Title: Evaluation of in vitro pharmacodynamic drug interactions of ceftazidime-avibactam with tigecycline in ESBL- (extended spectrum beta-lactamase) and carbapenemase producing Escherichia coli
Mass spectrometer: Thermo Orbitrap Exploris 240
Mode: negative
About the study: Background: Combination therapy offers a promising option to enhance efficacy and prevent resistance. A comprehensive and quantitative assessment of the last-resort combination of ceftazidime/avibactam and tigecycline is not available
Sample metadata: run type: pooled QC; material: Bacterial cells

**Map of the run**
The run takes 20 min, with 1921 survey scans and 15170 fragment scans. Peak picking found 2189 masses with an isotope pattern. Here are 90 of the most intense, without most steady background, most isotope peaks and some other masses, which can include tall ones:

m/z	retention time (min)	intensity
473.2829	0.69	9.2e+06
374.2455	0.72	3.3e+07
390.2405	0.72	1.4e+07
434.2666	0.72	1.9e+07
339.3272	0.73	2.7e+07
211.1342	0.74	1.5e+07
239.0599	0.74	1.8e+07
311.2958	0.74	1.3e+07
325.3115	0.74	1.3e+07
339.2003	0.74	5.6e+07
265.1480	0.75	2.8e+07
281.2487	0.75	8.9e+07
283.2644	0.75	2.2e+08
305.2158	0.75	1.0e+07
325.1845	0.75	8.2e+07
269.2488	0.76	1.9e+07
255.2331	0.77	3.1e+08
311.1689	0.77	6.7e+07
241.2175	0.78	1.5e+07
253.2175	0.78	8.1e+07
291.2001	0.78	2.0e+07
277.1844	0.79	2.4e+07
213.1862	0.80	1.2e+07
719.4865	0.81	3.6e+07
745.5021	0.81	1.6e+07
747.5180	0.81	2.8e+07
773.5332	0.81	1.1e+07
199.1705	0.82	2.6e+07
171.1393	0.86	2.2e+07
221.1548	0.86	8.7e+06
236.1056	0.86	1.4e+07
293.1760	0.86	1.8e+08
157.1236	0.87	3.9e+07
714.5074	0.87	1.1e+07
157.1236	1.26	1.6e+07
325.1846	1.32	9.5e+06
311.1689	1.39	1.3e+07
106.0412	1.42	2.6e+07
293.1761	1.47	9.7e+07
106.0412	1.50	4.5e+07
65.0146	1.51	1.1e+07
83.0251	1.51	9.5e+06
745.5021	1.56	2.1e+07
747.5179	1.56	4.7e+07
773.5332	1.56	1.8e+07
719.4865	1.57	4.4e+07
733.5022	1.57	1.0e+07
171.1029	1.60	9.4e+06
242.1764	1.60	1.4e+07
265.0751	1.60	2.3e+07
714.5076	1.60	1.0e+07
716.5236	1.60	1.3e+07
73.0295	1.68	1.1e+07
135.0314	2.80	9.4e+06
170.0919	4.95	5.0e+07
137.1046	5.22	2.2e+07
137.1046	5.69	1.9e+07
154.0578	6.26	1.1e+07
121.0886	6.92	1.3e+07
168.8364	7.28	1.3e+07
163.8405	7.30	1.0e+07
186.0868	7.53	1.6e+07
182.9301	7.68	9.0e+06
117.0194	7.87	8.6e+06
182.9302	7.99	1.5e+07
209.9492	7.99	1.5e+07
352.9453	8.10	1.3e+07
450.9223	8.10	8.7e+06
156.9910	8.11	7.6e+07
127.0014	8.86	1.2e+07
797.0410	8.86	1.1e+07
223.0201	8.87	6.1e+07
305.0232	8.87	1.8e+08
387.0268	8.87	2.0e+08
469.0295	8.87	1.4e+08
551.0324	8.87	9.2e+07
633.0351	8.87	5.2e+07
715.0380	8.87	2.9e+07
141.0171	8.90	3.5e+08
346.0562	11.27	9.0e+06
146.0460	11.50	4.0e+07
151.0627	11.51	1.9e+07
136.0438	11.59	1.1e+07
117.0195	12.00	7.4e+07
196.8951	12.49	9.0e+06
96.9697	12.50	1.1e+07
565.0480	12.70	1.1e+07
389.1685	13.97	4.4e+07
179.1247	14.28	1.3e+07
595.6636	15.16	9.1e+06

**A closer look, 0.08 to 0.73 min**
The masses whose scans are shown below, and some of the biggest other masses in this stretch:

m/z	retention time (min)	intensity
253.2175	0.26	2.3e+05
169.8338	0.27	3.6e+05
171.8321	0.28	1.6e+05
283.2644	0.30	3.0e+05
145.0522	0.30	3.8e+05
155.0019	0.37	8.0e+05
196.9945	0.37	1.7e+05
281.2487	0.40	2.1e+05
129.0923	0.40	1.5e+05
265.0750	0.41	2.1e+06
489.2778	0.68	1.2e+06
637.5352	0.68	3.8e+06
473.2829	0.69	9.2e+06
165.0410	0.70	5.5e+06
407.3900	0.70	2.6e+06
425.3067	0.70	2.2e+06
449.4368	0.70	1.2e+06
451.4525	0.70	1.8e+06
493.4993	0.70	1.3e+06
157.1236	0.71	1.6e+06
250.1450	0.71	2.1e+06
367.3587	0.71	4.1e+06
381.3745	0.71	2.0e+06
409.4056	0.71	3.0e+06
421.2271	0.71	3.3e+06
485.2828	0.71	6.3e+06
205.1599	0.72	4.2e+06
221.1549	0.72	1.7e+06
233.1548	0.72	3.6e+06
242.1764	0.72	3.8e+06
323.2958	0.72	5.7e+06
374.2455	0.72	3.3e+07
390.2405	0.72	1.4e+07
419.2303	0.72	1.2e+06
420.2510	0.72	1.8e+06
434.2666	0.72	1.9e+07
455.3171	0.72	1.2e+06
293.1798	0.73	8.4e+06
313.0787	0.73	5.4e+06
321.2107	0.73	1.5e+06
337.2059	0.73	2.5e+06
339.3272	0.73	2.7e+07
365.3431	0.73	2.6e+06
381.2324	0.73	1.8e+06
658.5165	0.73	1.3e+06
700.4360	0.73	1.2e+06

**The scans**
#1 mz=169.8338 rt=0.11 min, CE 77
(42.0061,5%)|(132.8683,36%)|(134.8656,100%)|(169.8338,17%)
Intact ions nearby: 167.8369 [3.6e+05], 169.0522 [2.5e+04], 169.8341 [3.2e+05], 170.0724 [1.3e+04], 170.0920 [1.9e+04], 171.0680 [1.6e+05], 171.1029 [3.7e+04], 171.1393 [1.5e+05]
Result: Reads as inorganic or metal-containing ion. A better scan would help confirm this.

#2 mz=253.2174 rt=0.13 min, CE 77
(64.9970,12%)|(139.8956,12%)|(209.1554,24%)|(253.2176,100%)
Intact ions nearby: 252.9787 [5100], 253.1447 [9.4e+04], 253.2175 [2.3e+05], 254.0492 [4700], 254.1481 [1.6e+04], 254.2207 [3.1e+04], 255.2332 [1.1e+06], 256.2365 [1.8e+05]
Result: A weak lead: FA 16:1, C16H30O2, [M-H]-.

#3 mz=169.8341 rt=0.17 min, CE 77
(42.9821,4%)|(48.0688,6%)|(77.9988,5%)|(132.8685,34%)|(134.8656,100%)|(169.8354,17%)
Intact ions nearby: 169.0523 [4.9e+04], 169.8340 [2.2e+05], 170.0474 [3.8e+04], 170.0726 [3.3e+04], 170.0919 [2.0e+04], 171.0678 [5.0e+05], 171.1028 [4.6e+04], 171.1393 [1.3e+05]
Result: Reads as inorganic or metal-containing ion.

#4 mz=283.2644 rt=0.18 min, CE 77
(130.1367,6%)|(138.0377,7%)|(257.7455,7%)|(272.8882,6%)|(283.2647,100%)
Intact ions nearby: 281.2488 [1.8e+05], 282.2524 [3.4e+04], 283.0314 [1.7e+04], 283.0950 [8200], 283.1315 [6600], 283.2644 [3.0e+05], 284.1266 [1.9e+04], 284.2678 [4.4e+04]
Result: Composition C18H35O2-; not identified further.

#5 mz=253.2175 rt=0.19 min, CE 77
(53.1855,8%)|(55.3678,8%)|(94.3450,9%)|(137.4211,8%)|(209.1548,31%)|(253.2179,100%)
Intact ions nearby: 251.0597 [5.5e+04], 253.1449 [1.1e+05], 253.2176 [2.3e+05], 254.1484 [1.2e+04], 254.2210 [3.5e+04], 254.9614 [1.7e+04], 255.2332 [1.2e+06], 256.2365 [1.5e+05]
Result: Composition C16H29O2-; not identified further. A better scan would help confirm this.

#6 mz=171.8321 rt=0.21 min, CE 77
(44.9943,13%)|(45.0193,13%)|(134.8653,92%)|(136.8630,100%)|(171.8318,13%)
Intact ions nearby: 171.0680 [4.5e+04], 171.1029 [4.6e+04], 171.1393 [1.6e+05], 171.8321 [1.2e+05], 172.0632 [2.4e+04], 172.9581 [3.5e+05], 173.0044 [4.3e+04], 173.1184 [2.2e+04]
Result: Reads as inorganic or metal-containing ion.

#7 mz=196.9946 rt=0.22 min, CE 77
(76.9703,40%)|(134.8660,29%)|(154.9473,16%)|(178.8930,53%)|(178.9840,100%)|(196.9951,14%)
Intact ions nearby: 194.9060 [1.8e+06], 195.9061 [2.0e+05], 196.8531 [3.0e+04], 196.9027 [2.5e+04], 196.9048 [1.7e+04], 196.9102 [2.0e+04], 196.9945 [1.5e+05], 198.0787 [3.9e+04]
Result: Reads as inorganic or metal-containing ion. The spectrum may be mixed.

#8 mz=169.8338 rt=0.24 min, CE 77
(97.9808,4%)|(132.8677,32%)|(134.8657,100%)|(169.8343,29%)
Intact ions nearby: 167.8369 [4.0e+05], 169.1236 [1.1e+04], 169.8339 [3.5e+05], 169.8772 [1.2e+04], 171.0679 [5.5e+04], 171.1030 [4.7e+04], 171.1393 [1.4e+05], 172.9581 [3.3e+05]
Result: Reads as inorganic or metal-containing ion. A better scan would help confirm this.

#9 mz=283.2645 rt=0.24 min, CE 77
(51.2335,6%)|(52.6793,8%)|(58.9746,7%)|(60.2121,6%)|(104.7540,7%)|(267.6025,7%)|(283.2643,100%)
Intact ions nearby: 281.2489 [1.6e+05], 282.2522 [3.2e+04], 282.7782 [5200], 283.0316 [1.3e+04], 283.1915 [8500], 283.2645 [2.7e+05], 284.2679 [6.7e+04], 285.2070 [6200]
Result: Composition C18H35O2-; not identified further. A better scan would help confirm this.

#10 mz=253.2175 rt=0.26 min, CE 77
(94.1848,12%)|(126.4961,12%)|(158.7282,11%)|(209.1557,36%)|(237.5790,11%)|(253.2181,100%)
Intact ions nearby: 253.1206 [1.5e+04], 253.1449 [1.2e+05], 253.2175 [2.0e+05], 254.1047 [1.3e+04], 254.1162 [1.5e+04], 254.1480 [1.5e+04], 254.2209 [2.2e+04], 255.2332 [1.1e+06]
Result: Composition C16H29O2-; not identified further. A better scan would help confirm this.

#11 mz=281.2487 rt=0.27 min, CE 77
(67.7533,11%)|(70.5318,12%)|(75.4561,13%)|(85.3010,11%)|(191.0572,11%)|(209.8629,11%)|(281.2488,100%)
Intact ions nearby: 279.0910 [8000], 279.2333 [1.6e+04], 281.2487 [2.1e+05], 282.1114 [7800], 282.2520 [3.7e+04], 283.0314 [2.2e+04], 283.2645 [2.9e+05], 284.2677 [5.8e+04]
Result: Composition C18H33O2-; not identified further. A better scan would help confirm this.

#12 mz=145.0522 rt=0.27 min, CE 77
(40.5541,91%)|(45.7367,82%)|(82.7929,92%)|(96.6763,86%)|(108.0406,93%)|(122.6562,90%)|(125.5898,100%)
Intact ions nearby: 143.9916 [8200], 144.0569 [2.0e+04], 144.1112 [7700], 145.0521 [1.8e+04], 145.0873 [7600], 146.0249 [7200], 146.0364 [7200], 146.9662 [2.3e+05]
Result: Composition C7H5N4-; not identified further. A better scan would help confirm this. Much of the strong signal is not assigned to this ion.

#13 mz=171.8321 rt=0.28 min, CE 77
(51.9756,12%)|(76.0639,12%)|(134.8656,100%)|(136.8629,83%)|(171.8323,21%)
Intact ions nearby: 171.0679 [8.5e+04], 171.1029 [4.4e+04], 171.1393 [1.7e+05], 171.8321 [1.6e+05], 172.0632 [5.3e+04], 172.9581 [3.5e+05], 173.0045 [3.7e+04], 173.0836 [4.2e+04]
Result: Reads as inorganic or metal-containing ion. A better scan would help confirm this.

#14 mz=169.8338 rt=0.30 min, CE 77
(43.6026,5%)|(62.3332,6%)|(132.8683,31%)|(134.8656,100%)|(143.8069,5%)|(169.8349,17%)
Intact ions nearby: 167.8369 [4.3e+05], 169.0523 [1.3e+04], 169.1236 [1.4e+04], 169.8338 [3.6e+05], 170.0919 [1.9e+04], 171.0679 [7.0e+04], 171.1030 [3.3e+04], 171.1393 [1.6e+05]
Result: Reads as inorganic or metal-containing ion. A better scan would help confirm this.

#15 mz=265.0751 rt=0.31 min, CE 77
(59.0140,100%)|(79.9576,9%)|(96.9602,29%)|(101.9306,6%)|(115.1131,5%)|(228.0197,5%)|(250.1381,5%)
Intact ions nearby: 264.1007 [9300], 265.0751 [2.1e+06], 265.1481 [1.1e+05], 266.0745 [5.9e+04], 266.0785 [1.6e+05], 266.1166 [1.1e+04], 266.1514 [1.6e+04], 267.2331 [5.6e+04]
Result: Ion formula probably C10H17O6S-. A better scan would help confirm this.
Assigned peaks:
  59.0140 C2H3O2-
  96.9602 HO4S-
  115.1131 C7H15O-

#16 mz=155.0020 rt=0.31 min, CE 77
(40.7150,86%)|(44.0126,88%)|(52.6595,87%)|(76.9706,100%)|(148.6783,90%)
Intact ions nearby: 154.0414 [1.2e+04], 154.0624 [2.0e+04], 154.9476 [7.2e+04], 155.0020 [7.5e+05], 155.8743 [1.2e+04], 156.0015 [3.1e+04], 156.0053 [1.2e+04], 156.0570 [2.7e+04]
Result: Ion formula probably C3H7O5S-. A better scan would help confirm this.

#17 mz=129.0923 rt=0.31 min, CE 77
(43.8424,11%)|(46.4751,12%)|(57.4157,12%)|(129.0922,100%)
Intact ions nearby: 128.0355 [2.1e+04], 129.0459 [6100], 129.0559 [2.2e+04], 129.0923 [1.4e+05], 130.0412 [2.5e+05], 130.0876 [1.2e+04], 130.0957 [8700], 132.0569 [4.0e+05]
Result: Composition C7H13O2-; not identified further. A better scan would help confirm this.

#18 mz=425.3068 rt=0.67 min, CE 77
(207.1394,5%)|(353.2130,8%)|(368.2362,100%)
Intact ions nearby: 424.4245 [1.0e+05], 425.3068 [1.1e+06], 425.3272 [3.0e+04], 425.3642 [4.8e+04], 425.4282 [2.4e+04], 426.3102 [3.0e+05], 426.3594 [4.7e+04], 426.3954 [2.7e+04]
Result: Ion C28H41O3-, likely [M-H]- of C28H42O3; structure open.
Assigned peaks:
  207.1394 C13H19O2-
  353.2130 C23H29O3-
  368.2362 C24H32O3-•
Candidates for C28H42O3 [M-H]-, with the chance of each:
  CC(C)(C)c1cc(O)cc(C(C)(C)C)c1Oc1c(C(C)(C)C)cc(O)cc1C(C)(C)C: 11%
  CC(C)(C)c1cc(Oc2cc(C(C)(C)C)c(O)c(C(C)(C)C)c2)cc(C(C)(C)C)c1O: 8%
  CC(C)(C)c1cc(Oc2cc(C(C)(C)C)c(O)cc2C(C)(C)C)c(C(C)(C)C)cc1O: 4%
  3,5-dibutyl-4-(2,6-dibutyl-4-hydroxyphenoxy)phenol, CCCCc1cc(O)cc(CCCC)c1Oc1c(CCCC)cc(O)cc1CCCC: 4%
  other: 73%

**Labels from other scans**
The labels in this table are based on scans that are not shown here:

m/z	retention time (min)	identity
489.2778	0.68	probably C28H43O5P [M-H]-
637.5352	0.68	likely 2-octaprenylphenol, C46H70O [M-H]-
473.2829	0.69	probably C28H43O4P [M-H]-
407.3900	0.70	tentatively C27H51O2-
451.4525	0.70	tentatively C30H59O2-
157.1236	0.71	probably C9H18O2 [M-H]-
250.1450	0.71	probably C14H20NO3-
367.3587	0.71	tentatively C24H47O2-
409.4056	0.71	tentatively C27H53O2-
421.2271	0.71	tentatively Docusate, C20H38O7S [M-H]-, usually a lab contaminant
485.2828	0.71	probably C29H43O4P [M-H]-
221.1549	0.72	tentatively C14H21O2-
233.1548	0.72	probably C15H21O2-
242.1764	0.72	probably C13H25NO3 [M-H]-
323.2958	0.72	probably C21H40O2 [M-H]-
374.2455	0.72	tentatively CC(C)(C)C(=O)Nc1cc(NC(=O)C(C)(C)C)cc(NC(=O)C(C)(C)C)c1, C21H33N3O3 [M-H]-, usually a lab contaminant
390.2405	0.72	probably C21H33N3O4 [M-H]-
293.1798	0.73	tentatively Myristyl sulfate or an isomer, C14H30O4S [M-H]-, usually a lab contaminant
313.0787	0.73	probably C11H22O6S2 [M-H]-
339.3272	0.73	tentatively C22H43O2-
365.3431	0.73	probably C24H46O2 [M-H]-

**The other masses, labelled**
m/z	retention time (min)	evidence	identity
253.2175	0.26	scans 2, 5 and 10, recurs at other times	tentatively FA 16:1, C16H30O2 [M-H]- (perhaps background, or a peak's tail)
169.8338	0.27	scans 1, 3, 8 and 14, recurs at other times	probably an inorganic or metal-containing ion (perhaps background, or a peak's tail)
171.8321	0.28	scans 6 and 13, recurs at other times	probably an inorganic or metal-containing ion (perhaps background, or a peak's tail)
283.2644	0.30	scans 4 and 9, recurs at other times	probably C18H35O2- (perhaps background, or a peak's tail)
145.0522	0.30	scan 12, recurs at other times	probably C7H5N4- (the spectrum may be mixed) (perhaps background, or a peak's tail)
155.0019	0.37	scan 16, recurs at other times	tentatively C3H7O5S- (perhaps background, or a peak's tail)
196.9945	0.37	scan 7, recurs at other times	probably an inorganic or metal-containing ion (perhaps background, or a peak's tail)
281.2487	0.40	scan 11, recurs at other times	probably C18H33O2- (perhaps background, or a peak's tail)
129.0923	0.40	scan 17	probably C7H13O2-
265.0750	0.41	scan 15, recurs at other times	tentatively C10H17O6S- (perhaps background, or a peak's tail)
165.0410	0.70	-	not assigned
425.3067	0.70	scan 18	probably C28H42O3 [M-H]-
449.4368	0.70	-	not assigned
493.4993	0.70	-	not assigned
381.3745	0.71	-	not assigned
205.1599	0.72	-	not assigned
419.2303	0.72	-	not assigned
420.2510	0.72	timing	probably [M+HCOO]- of the molecule that gives 374.2455 (C21H33N3O3), usually a lab contaminant
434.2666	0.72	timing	probably [M+CH3COO]- of the molecule that gives 374.2455 (C21H33N3O3), usually a lab contaminant
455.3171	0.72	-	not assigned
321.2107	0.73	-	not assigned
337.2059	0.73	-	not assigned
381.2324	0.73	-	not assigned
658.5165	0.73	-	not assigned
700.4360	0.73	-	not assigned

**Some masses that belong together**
- At 0.72 min, 3 masses probably come from one molecule, tentatively CC(C)(C)C(=O)Nc1cc(NC(=O)C(C)(C)C)cc(NC(=O)C(C)(C)C)c1 (C21H33N3O3), usually a lab contaminant: 374.2455 [M-H]-, 420.2510 [M+HCOO]- and 434.2666 [M+CH3COO]-.